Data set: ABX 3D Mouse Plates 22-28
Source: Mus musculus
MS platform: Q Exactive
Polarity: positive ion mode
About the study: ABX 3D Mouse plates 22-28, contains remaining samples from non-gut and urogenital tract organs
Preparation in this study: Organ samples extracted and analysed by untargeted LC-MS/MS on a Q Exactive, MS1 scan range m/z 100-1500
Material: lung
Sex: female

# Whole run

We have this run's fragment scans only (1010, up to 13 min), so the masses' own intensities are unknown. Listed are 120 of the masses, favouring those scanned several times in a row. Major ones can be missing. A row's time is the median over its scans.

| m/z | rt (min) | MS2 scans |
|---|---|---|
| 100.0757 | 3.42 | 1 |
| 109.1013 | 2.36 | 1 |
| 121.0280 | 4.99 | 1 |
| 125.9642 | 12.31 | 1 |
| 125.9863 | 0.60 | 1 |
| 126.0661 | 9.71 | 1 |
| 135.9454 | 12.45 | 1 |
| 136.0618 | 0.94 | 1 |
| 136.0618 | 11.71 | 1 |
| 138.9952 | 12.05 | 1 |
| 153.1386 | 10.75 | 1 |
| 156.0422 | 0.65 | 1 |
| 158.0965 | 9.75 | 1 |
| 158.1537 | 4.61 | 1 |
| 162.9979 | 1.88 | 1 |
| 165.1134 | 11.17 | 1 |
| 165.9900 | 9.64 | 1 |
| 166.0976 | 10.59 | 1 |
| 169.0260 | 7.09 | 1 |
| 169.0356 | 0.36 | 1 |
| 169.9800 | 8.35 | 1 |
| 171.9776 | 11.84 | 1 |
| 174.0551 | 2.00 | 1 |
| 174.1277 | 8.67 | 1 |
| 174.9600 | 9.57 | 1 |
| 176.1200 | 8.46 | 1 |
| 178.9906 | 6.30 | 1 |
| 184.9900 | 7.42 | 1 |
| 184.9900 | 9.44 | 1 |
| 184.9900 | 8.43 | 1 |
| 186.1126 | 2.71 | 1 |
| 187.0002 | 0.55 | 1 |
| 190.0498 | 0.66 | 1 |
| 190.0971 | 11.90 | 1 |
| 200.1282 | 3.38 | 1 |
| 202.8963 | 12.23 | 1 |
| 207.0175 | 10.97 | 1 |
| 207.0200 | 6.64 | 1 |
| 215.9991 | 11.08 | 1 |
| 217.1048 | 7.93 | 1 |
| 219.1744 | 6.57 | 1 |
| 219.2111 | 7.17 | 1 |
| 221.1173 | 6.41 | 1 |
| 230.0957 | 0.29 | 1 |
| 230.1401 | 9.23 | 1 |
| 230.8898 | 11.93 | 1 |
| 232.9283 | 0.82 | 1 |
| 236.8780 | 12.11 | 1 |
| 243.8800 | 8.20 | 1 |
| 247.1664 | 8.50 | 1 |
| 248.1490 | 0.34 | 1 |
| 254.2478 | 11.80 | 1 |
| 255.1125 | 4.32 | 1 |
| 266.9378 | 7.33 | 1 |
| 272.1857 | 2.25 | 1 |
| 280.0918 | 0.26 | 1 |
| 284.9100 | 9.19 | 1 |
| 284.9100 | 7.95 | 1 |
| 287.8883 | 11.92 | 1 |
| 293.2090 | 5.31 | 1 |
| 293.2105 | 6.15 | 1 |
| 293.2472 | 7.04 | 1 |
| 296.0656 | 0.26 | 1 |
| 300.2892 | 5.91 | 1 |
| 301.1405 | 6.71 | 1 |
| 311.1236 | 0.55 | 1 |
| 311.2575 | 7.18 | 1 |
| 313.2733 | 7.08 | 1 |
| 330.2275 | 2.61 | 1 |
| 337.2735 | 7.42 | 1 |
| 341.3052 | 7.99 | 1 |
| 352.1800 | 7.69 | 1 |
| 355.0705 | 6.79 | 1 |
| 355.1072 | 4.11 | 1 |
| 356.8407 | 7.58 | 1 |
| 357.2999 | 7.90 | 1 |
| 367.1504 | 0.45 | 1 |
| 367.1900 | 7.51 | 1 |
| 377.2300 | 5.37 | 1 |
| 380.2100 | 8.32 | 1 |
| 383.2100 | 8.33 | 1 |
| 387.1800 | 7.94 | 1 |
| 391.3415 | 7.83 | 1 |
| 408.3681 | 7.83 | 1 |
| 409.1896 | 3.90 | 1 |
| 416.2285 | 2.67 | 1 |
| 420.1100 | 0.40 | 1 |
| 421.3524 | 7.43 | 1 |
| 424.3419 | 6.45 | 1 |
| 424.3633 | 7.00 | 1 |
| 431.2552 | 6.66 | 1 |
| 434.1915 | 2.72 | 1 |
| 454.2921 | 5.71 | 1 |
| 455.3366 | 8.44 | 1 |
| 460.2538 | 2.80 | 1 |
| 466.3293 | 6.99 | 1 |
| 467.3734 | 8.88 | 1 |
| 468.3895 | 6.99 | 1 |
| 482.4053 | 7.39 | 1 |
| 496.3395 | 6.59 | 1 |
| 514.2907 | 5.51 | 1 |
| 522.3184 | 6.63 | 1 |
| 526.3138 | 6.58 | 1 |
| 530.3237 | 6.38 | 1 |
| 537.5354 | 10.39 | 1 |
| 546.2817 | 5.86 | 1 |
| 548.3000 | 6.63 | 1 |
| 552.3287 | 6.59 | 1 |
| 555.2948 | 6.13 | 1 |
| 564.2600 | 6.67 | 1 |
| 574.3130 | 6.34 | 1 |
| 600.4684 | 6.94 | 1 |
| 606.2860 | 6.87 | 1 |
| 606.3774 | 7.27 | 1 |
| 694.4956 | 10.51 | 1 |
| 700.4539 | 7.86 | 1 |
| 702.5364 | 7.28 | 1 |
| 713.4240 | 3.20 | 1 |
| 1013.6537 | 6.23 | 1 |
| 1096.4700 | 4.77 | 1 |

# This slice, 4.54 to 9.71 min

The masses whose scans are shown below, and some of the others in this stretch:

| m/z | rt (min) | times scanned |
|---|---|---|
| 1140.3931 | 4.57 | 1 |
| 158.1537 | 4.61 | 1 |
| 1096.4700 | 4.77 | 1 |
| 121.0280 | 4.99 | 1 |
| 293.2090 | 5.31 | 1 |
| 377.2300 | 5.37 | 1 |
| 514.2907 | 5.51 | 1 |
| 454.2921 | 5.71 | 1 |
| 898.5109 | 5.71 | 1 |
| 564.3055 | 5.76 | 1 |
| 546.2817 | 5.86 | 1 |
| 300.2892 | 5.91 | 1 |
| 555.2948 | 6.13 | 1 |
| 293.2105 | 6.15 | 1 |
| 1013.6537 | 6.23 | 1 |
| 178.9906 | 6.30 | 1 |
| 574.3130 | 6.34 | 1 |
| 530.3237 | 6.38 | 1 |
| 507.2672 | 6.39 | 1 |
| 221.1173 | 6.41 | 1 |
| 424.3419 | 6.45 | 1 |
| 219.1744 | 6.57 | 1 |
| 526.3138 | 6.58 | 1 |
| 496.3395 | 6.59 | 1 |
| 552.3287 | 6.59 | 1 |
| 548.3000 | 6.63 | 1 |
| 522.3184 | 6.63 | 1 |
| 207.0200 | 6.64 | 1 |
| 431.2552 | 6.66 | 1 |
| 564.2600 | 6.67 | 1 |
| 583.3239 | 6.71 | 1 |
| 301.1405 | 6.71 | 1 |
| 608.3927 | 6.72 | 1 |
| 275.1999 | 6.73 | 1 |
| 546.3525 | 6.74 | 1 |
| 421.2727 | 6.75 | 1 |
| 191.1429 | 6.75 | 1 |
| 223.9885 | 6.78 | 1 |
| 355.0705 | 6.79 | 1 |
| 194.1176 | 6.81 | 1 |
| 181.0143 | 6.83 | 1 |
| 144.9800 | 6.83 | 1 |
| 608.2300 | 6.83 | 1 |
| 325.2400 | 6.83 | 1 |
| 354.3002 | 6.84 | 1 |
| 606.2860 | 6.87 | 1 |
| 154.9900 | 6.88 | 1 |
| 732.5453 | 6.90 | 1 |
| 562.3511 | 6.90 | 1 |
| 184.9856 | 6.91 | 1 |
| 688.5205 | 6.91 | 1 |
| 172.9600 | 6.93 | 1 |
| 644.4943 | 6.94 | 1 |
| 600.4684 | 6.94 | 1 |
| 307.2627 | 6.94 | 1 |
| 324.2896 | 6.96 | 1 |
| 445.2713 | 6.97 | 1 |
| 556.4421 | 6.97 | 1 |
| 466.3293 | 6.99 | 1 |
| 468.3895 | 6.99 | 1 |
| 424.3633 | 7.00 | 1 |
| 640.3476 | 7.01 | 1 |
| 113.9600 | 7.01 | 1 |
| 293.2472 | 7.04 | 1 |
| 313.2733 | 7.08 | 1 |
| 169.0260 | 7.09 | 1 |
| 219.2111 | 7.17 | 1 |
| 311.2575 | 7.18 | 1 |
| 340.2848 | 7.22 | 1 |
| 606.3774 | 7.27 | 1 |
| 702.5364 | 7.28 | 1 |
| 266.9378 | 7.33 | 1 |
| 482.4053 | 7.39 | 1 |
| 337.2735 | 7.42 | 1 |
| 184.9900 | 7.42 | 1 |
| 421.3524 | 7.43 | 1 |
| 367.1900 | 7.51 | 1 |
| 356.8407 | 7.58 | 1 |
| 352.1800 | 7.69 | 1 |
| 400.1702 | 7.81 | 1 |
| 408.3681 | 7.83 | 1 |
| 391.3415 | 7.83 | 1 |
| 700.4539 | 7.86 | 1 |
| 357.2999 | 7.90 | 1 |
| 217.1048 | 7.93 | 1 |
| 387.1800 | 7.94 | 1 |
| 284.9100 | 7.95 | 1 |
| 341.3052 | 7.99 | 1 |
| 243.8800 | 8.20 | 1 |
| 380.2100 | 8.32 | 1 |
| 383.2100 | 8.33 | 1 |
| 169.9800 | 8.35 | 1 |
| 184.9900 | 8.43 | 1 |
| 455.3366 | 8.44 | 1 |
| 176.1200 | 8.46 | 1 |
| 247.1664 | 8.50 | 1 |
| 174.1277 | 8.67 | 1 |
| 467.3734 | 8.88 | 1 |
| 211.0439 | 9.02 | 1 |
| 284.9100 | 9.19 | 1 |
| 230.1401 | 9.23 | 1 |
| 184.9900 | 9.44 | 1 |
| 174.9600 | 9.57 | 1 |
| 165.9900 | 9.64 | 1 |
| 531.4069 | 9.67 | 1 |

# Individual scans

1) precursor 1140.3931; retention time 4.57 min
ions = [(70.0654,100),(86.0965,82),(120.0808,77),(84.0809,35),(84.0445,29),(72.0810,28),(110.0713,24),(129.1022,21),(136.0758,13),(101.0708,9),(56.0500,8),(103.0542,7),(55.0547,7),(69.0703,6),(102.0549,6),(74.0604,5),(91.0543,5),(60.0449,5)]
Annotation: Low-mass fragments fit 136.0758 C8H10NO+, 129.1022 C6H13N2O+, 120.0808 C8H10N+, 110.0713 C5H8N3+, 103.0542 C8H7+, 102.0549 C4H8NO2+, 101.0708 C4H9N2O+, 86.0965 C5H12N+, 84.0809 C5H10N+, 84.0445 C4H6NO+, 74.0604 C3H8NO+, 72.0810 C4H10N+, 70.0654 C4H8N+, 69.0703 C5H9+, 56.0500 C3H6N+, 55.0547 C4H7+. Possible markers: 120.0808 (phenylalanine immonium), 110.0713 (histidine immonium), 86.0965 (leucine or isoleucine immonium).

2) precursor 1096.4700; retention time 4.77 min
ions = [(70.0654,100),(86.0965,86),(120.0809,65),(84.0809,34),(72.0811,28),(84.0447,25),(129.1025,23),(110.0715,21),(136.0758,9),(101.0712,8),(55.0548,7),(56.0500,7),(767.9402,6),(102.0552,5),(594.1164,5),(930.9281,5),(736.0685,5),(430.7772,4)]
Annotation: Low-mass fragments fit 136.0758 C8H10NO+, 129.1025 C6H13N2O+, 120.0809 C8H10N+, 110.0715 C5H8N3+, 102.0552 C4H8NO2+, 101.0712 C4H9N2O+, 86.0965 C5H12N+, 84.0809 C5H10N+, 84.0447 C4H6NO+, 72.0811 C4H10N+, 70.0654 C4H8N+, 56.0500 C3H6N+, 55.0548 C4H7+. Possible markers: 120.0809 (phenylalanine immonium), 110.0715 (histidine immonium), 86.0965 (leucine or isoleucine immonium).

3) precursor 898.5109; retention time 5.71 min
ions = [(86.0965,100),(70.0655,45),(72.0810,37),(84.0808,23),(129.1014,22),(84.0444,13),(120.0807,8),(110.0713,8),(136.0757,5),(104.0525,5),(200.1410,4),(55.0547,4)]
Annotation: Low-mass fragments fit 136.0757 C8H10NO+, 120.0807 C8H10N+, 110.0713 C5H8N3+, 86.0965 C5H12N+, 84.0808 C5H10N+, 84.0444 C4H6NO+, 72.0810 C4H10N+, 70.0655 C4H8N+. Possible markers: 86.0965 (leucine or isoleucine immonium), 84.0808 (lysine or pipecolate immonium), 70.0655 (proline immonium).

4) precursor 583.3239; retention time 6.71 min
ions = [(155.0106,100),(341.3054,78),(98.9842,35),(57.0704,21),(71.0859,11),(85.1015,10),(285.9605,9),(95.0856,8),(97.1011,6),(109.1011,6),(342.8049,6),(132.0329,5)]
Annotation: Probably LPI 18:0, C27H53O12P, as [M+H-H2O]+. (p = 0.82).
Assigned peaks: m/z 57.0704 C4H9+ | m/z 71.0859 C5H11+ | m/z 85.1015 C6H13+ | m/z 95.0856 C7H11+ | m/z 97.1011 C7H13+ | m/z 98.9842 H4O4P+ | m/z 109.1011 C8H13+ | m/z 155.0106 C3H8O5P+ | m/z 341.3054 C21H41O3+

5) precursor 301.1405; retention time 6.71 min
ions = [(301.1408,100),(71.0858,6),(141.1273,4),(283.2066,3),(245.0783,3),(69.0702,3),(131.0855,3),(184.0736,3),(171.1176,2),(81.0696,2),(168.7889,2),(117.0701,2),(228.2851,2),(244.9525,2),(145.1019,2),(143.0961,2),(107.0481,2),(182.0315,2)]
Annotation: Precursor loses C4H8 to 245.0783. Low-mass fragments fit 141.1273 C9H17O+, 131.0855 C10H11+, 117.0701 C9H9+, 81.0696 C6H9+, 71.0858 C5H11+, 69.0702 C5H9+.

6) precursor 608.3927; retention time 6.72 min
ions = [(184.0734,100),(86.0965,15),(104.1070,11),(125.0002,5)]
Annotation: A weak lead: PC 22:1;O, C30H58NO9P, [M+H]+. (p = 0.79).
Assigned peaks: m/z 86.0965 C5H12N+ | m/z 104.1070 C5H14NO+ | m/z 125.0002 C2H6O4P+ | m/z 184.0734 C5H15NO4P+

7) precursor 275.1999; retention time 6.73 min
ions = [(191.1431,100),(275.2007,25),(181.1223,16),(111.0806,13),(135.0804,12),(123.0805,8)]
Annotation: Ion C18H27O2+, likely [M+H]+ of C18H26O2; structure open. (p = 0.75).
Assigned peaks: m/z 111.0806 C7H11O+ | m/z 123.0805 C8H11O+ | m/z 135.0804 C9H11O+ | m/z 181.1223 C11H17O2+ (loss of C7H10) | m/z 191.1431 C13H19O+ (loss of C5H8O) | m/z 275.2007 C18H27O2+ precursor
Structure candidates for C18H26O2 [M+H]+, most likely first: CC(=O)C=CC=C(C)C=CC12OC1(C)CCCC2(C)C, p=0.25 | CC(=O)CCC=C(C)C=CC1C(C)=CC(=O)CC1(C)C, p=0.03 | CC(=O)C=CCC(C)C=CC1=C(C)C(=O)CCC1(C)C (in silico), p=0.03 | something else, p=0.69

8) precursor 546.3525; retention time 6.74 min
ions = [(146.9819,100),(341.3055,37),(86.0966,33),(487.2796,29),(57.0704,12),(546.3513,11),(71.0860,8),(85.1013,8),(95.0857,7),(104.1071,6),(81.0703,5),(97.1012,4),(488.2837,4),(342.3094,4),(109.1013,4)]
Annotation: Ion C26H54NNaO7P+, likely [M+Na]+ of C26H54NO7P; structure open. (p = 1.00).
Assigned peaks: m/z 57.0704 C4H9+ | m/z 71.0860 C5H11+ | m/z 81.0703 C6H9+ | m/z 85.1013 C6H13+ | m/z 86.0966 C5H12N+ | m/z 95.0857 C7H11+ | m/z 97.1012 C7H13+ | m/z 104.1071 C5H14NO+ | m/z 109.1013 C8H13+ | m/z 146.9819 C2H5NaO4P+ | m/z 341.3055 C21H41O3+ | m/z 487.2796 C23H45NaO7P+ (loss of C3H9N) | m/z 546.3513 C26H54NNaO7P+ precursor

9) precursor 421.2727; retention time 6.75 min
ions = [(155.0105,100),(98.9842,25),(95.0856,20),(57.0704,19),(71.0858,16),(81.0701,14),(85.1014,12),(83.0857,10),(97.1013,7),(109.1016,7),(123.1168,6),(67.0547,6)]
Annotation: Ion formula probably C21H42O6P+. (p = 0.74). Class: Glycerophospholipids.
Assigned peaks: m/z 57.0704 C4H9+ | m/z 67.0547 C5H7+ | m/z 71.0858 C5H11+ | m/z 81.0701 C6H9+ | m/z 83.0857 C6H11+ | m/z 85.1014 C6H13+ | m/z 95.0856 C7H11+ | m/z 97.1013 C7H13+ | m/z 98.9842 H4O4P+ | m/z 109.1016 C8H13+ | m/z 123.1168 C9H15+ | m/z 155.0105 C3H8O5P+
Structure candidates for C21H41O6P [M+H]+, most likely first: CPA(18:0/0:0), CCCCCCCCCCCCCCCCCC(=O)OCC1COP(=O)(O)O1, p=0.41 | something else, p=0.59

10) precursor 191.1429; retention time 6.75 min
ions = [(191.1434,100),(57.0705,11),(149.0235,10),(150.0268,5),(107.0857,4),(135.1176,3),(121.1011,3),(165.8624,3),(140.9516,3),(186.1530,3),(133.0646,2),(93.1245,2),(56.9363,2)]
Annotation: Ion formula probably C13H19O+.

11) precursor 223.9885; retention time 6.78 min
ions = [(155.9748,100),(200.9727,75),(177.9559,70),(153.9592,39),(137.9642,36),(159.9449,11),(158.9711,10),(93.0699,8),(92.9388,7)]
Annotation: Reads as inorganic or metal-containing ion. (p = 0.80)

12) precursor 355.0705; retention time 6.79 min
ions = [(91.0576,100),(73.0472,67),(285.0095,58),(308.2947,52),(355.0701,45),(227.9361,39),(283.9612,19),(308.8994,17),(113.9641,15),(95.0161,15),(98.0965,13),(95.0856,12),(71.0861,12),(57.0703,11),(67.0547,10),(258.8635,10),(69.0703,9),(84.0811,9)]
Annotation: Reads as siloxane background ion. (p = 0.66)

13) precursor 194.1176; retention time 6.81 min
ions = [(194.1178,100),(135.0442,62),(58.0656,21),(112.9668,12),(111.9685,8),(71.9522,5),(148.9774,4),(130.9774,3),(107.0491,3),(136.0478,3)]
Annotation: [M]+ of C11H16NO2; best candidate, uncertain: (4-carboxyphenyl)methyl-trimethylazanium, C[N+](C)(C)Cc1ccc(C(=O)O)cc1. (p = 0.53).
Assigned peaks: m/z 58.0656 C3H8N+ | m/z 107.0491 C7H7O+ (loss of C4H9NO) | m/z 135.0442 C8H7O2+ (loss of C3H9N) | m/z 194.1178 C11H16NO2+ precursor
Structure candidates for C11H16NO2 [M]+, most likely first: (4-carboxyphenyl)methyl-trimethylazanium, C[N+](C)(C)Cc1ccc(C(=O)O)cc1, p=0.53 | something else, p=0.47

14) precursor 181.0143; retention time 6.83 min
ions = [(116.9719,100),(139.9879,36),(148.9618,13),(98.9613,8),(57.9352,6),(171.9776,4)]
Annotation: Reads as inorganic or metal-containing ion. (p = 0.80)

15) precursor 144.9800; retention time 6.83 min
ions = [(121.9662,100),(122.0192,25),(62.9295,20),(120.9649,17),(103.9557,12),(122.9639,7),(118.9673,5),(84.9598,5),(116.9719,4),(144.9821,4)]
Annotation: Reads as inorganic or metal-containing ion. (p = 0.80)

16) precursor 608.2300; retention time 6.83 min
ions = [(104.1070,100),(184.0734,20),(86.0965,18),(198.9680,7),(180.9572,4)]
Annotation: Low-mass fragments fit 104.1070 C5H14NO+, 86.0965 C5H12N+. Possible markers: 104.1070 (choline).

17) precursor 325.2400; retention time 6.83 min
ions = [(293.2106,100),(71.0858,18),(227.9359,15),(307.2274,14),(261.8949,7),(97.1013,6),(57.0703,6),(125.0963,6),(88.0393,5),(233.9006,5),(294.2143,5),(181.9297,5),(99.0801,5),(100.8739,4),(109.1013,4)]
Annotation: Low-mass fragments fit 125.0963 C8H13O+, 97.1013 C7H13+, 88.0393 C3H6NO2+, 71.0858 C5H11+, 57.0703 C4H9+.

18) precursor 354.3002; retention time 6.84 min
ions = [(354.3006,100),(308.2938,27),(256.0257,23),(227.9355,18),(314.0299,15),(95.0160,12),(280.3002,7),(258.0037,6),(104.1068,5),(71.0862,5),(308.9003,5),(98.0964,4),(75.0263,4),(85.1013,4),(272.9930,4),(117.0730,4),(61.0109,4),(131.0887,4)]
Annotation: The ion is C21H40NO3+.

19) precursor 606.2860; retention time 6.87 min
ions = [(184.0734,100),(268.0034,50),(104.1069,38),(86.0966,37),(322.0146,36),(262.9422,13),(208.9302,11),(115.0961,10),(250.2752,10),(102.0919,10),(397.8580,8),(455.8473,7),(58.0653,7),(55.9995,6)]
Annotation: Low-mass fragments fit 104.1069 C5H14NO+, 102.0919 C5H12NO+, 86.0966 C5H12N+, 58.0653 C3H8N+. Possible markers: 104.1069 (choline).

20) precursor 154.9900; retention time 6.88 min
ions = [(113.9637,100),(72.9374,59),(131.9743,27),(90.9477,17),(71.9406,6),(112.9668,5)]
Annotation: Reads as inorganic or metal-containing ion. (p = 0.80)

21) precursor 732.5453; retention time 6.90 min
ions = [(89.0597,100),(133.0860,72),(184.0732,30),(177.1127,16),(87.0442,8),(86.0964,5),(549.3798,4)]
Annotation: Low-mass fragments fit 133.0860 C6H13O3+, 89.0597 C4H9O2+, 87.0442 C4H7O2+, 86.0964 C5H12N+. Possible markers: 133.0860 (polyethylene glycol unit), 89.0597 (polyethylene glycol unit).

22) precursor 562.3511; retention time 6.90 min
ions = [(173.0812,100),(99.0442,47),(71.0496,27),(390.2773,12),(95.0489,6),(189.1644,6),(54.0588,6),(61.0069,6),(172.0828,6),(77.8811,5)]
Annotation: Tentative formulas, best first: C35H48NO5+ 0.09. Low-mass fragments fit 173.0812 C8H13O4+, 99.0442 C5H7O2+, 95.0489 C6H7O+, 71.0496 C4H7O+.

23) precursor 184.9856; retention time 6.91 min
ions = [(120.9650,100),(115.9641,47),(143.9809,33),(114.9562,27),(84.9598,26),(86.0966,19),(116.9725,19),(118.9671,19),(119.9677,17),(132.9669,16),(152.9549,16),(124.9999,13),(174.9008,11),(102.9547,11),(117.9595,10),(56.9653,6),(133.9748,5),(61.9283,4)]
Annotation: Reads as inorganic or metal-containing ion. (p = 0.80)

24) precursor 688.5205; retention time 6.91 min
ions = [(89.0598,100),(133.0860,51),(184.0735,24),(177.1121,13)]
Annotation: [M+NH4]+ of C34H70O12; a weak lead is CCCCCCCCCCCCOCCOCCOCCOCCOCCOCCOCCOCCOCCOCCOCCO or something close to it. (p = 0.60).
Assigned peaks: m/z 89.0598 C4H9O2+ | m/z 133.0860 C6H13O3+ | m/z 177.1121 C8H17O4+

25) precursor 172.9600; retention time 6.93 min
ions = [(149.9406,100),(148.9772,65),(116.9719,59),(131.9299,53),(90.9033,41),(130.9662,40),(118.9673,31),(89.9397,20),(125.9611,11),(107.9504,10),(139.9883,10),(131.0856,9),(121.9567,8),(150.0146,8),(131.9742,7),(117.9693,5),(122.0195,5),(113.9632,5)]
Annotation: Reads as inorganic or metal-containing ion. (p = 0.80)

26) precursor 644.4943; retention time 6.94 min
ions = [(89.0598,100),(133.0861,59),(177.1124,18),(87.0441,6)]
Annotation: Ion C32H70NO11+, likely [M+NH4]+ of C32H66O11; structure open. (p = 0.89). Class: Organooxygen compounds.
Assigned peaks: m/z 87.0441 C4H7O2+ | m/z 89.0598 C4H9O2+ | m/z 133.0861 C6H13O3+ | m/z 177.1124 C8H17O4+
Structure candidates for C32H66O11 [M+NH4]+, most likely first: CCCCCCCCCCCCOCCOCCOCCOCCOCCOCCOCCOCCOCCOCCO, p=0.37 | CC(C)CC(C)CC(CC(C)C)OCCOCCOCCOCCOCCOCCOCCOCCOCCOCCO, p=0.06 | CCCCCCCCCCC(C)OCCOCCOCCOCCOCCOCCOCCOCCOCCOCCO (in silico), p=0.04 | something else, p=0.53

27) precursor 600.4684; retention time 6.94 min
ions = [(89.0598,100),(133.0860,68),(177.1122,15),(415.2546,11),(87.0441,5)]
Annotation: [M+NH4]+ of C30H62O10; probably Polidocanol, CCCCCCCCCCCCOCCOCCOCCOCCOCCOCCOCCOCCOCCO or a near isomer. (p = 0.86). Class: Organooxygen compounds.
Assigned peaks: m/z 87.0441 C4H7O2+ | m/z 89.0598 C4H9O2+ | m/z 133.0860 C6H13O3+ | m/z 177.1122 C8H17O4+ | m/z 415.2546 C18H39O10+

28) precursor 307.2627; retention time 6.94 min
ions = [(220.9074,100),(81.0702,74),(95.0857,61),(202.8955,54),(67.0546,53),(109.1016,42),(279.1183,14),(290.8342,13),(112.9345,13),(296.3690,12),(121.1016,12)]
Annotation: The ion is C20H35O2+. (p = 0.94).
Assigned peaks: m/z 67.0546 C5H7+ | m/z 81.0702 C6H9+ | m/z 95.0857 C7H11+ | m/z 109.1016 C8H13+ | m/z 121.1016 C9H13+

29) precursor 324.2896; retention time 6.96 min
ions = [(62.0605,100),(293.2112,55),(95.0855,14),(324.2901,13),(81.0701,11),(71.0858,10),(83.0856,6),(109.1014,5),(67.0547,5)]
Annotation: NAE 18:2, C20H37NO2, [M+H]+; N-acylethanolamine by its class-specific fragments.
Assigned peaks: m/z 62.0605 C2H8NO+ | m/z 67.0547 C5H7+ | m/z 71.0858 C5H11+ | m/z 81.0701 C6H9+ | m/z 83.0856 C6H11+ | m/z 95.0855 C7H11+ | m/z 109.1014 C8H13+ | m/z 324.2901 C20H38NO2+ precursor

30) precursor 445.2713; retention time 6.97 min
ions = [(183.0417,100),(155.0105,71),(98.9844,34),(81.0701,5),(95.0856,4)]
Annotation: Ion formula probably C23H42O6P+. Another ion of the same compound would help confirm this. (p = 0.54).
Assigned peaks: m/z 81.0701 C6H9+ | m/z 95.0856 C7H11+ | m/z 98.9844 H4O4P+ | m/z 155.0105 C3H8O5P+ | m/z 183.0417 C5H12O5P+

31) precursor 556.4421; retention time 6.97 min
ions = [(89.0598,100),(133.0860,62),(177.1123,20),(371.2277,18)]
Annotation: [M+NH4]+ of C28H58O9; probably Octaethylene glycol monododecyl ether, CCCCCCCCCCCCOCCOCCOCCOCCOCCOCCOCCOCCO or a near isomer. (p = 0.75). Class: Organooxygen compounds.
Assigned peaks: m/z 89.0598 C4H9O2+ | m/z 133.0860 C6H13O3+ | m/z 177.1123 C8H17O4+ | m/z 371.2277 C16H35O9+

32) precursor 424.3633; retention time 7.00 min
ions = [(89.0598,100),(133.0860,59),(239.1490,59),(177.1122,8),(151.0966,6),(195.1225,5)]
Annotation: [M+NH4]+ of C22H46O6; probably Laureth-5, CCCCCCCCCCCCOCCOCCOCCOCCOCCO or a near isomer. (p = 0.78).
Assigned peaks: m/z 151.0966 C6H15O4+ | m/z 195.1225 C8H19O5+ | m/z 239.1490 C10H23O6+
Structure candidates for C22H46O6 [M+NH4]+, most likely first: Laureth-5, CCCCCCCCCCCCOCCOCCOCCOCCOCCO, p=0.49 | CCCCCCCCCCC(C)OCCOCCOCCOCCOCCO, p=0.17 | CCCCCCCCCC(CC)OCCOCCOCCOCCOCCO, p=0.09 | CCCCCCCC(CCCC)OCCOCCOCCOCCOCCO, p=0.04 | something else, p=0.21

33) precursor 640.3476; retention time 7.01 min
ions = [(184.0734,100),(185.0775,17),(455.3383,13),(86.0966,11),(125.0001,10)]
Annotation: A weak lead: PS 23:1;O2, C29H54NO12P, [M+H]+. A better scan would help confirm this. (p = 0.55).
Assigned peaks: m/z 86.0966 C5H12N+ | m/z 125.0001 C2H6O4P+ | m/z 184.0734 C5H15NO4P+ | m/z 455.3383 C26H47O6+

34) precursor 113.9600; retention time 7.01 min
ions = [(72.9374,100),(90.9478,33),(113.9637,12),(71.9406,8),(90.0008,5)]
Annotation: Reads as inorganic or metal-containing ion. (p = 0.80)

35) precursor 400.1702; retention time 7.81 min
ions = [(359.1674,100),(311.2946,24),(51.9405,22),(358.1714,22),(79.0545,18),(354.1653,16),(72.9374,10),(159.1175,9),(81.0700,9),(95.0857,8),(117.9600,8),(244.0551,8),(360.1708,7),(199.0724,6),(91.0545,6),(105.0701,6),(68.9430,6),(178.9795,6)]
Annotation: Precursor loses CH2O2 to 354.1653. Low-mass fragments fit 105.0701 C8H9+, 95.0857 C7H11+, 91.0545 C7H7+, 81.0700 C6H9+, 79.0545 C6H7+.

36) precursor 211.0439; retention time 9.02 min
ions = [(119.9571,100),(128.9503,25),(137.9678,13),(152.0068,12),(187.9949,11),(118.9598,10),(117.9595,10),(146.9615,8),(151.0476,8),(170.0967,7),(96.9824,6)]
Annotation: Reads as inorganic or metal-containing ion. (p = 0.80)

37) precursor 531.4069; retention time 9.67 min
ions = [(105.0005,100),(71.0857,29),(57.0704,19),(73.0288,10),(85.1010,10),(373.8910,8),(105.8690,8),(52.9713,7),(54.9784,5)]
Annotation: [M+H]+ of C30H58O5S; probably CCCCCCCCCCCCOC(=O)CCSCCC(=O)OCCCCCCC(O)CCCCC or a near isomer. (p = 0.83).
Assigned peaks: m/z 57.0704 C4H9+ | m/z 71.0857 C5H11+ | m/z 73.0288 C3H5O2+ | m/z 85.1010 C6H13+ | m/z 105.0005 C3H5O2S+

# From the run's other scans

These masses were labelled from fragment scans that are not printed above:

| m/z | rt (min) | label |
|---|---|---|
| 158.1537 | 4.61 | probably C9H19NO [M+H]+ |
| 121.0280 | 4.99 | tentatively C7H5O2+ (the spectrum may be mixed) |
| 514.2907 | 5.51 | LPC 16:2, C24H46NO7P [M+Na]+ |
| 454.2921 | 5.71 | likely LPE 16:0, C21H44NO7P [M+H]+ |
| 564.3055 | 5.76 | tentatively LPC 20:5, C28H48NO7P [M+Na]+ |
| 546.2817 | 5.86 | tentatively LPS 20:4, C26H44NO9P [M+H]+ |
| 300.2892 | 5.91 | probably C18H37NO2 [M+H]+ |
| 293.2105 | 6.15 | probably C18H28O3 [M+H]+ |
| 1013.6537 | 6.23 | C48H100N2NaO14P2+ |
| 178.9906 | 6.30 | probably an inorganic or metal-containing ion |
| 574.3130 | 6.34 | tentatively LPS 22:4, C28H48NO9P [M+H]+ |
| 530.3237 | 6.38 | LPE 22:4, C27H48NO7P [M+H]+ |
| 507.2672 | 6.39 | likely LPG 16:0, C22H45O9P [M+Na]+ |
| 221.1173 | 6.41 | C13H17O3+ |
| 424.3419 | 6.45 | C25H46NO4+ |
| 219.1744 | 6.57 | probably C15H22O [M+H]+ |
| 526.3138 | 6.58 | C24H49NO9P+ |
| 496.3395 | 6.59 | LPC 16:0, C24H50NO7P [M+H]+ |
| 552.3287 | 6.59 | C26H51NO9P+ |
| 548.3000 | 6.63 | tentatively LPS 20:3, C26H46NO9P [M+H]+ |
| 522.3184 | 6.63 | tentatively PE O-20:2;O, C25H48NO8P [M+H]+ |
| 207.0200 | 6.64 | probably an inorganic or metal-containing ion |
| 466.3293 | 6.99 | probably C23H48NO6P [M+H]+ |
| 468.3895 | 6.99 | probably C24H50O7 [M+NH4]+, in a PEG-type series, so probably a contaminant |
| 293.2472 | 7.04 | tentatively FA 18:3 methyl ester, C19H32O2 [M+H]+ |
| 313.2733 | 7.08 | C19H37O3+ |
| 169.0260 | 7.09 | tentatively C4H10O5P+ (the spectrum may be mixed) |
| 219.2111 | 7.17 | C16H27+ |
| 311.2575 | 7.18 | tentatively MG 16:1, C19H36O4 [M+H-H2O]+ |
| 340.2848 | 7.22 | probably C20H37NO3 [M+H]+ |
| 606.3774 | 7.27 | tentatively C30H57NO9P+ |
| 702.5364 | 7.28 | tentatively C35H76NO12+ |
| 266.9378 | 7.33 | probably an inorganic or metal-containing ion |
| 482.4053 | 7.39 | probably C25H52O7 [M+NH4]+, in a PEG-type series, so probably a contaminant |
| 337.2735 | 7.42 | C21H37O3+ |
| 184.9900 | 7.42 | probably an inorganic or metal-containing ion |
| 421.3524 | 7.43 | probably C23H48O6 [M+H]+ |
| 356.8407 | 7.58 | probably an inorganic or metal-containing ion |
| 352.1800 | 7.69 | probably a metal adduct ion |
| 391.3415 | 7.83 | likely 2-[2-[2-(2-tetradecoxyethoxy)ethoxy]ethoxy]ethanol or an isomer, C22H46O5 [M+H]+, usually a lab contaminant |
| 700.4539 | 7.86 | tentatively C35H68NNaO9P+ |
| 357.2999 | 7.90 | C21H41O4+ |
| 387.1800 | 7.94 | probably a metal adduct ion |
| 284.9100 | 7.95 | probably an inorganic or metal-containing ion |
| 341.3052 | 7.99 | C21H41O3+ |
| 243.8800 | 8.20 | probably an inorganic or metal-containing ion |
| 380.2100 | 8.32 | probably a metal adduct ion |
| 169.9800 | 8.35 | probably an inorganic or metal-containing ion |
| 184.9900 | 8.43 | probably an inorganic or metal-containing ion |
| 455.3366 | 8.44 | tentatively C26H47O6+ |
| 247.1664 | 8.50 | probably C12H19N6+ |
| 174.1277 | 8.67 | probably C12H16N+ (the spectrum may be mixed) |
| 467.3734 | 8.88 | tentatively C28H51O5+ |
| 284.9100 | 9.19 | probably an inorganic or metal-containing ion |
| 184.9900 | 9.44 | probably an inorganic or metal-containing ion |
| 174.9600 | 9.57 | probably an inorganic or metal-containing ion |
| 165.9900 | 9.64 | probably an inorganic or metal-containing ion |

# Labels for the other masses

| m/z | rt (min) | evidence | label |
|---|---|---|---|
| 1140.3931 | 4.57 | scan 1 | no label |
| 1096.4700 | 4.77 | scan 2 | no label |
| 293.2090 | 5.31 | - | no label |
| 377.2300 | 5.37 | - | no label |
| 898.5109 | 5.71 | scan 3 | no label |
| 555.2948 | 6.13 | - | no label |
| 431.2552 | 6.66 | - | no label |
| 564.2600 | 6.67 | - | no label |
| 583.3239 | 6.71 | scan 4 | likely LPI 18:0, C27H53O12P [M+H-H2O]+ |
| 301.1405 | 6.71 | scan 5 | no label |
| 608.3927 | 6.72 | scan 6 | tentatively PC 22:1;O, C30H58NO9P [M+H]+ |
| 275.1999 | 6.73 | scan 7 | probably C18H26O2 [M+H]+ |
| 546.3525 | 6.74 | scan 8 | probably C26H54NO7P [M+Na]+ |
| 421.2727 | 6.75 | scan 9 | tentatively C21H42O6P+ |
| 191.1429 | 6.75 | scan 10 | tentatively C13H19O+ |
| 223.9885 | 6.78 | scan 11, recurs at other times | probably an inorganic or metal-containing ion (perhaps background, or a peak's tail) |
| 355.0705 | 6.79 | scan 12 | probably a siloxane background ion |
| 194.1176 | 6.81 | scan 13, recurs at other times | tentatively (4-carboxyphenyl)methyl-trimethylazanium, C11H16NO2 [M]+, usually a lab contaminant (perhaps background, or a peak's tail) |
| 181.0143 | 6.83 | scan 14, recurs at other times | probably an inorganic or metal-containing ion (perhaps background, or a peak's tail) |
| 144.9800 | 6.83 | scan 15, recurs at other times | probably an inorganic or metal-containing ion (perhaps background, or a peak's tail) |
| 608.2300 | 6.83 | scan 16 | no label |
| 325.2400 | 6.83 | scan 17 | no label |
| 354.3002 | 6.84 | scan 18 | probably C21H40NO3+ |
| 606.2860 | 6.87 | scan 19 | no label |
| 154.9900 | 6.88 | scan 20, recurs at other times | probably an inorganic or metal-containing ion (perhaps background, or a peak's tail) |
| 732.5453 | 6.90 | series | probably a PEG-type polymer or detergent, one of a series with steps of C2H4O |
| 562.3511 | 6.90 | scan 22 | no label |
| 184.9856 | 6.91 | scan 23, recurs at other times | probably an inorganic or metal-containing ion (perhaps background, or a peak's tail) |
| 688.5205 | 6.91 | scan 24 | tentatively CCCCCCCCCCCCOCCOCCOCCOCCOCCOCCOCCOCCOCCOCCOCCO or an isomer, C34H70O12 [M+NH4]+, usually a lab contaminant |
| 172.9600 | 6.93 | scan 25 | probably an inorganic or metal-containing ion |
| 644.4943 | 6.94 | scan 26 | probably C32H66O11 [M+NH4]+, in a PEG-type series, so probably a contaminant |
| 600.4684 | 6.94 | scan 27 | likely Polidocanol or an isomer, C30H62O10 [M+NH4]+, usually a lab contaminant |
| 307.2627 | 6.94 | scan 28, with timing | probably [M+H-NH3]+ of the molecule that gives 324.2896 (NAE 18:2) |
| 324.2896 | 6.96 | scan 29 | NAE 18:2, C20H37NO2 [M+H]+ |
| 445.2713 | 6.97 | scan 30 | tentatively C23H42O6P+ |
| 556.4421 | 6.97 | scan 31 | likely Octaethylene glycol monododecyl ether or an isomer, C28H58O9 [M+NH4]+, usually a lab contaminant |
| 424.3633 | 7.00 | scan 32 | likely Laureth-5 or an isomer, C22H46O6 [M+NH4]+, usually a lab contaminant |
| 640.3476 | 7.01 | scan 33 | tentatively PS 23:1;O2, C29H54NO12P [M+H]+ |
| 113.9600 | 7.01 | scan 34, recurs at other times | probably an inorganic or metal-containing ion (perhaps background, or a peak's tail) |
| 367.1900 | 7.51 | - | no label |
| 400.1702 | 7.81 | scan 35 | no label |
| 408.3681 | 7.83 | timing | probably [M+NH4]+ of the molecule that gives 391.3415 (C22H46O5), usually a lab contaminant |
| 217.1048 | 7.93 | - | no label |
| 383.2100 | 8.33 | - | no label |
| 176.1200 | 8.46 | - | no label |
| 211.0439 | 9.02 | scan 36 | probably an inorganic or metal-containing ion |
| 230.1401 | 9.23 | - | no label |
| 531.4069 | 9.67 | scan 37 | likely CCCCCCCCCCCCOC(=O)CCSCCC(=O)OCCCCCCC(O)CCCCC or an isomer, C30H58O5S [M+H]+, usually a lab contaminant |

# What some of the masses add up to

- At 6.96 min, 2 masses probably come from one molecule, NAE 18:2 (C20H37NO2): 324.2896 [M+H]+ and 307.2627 [M+H-NH3]+.
- At 7.83 min, 2 masses probably come from one molecule, likely 2-[2-[2-(2-tetradecoxyethoxy)ethoxy]ethoxy]ethanol or an isomer (C22H46O5), usually a lab contaminant: 391.3415 [M+H]+ and 408.3681 [M+NH4]+.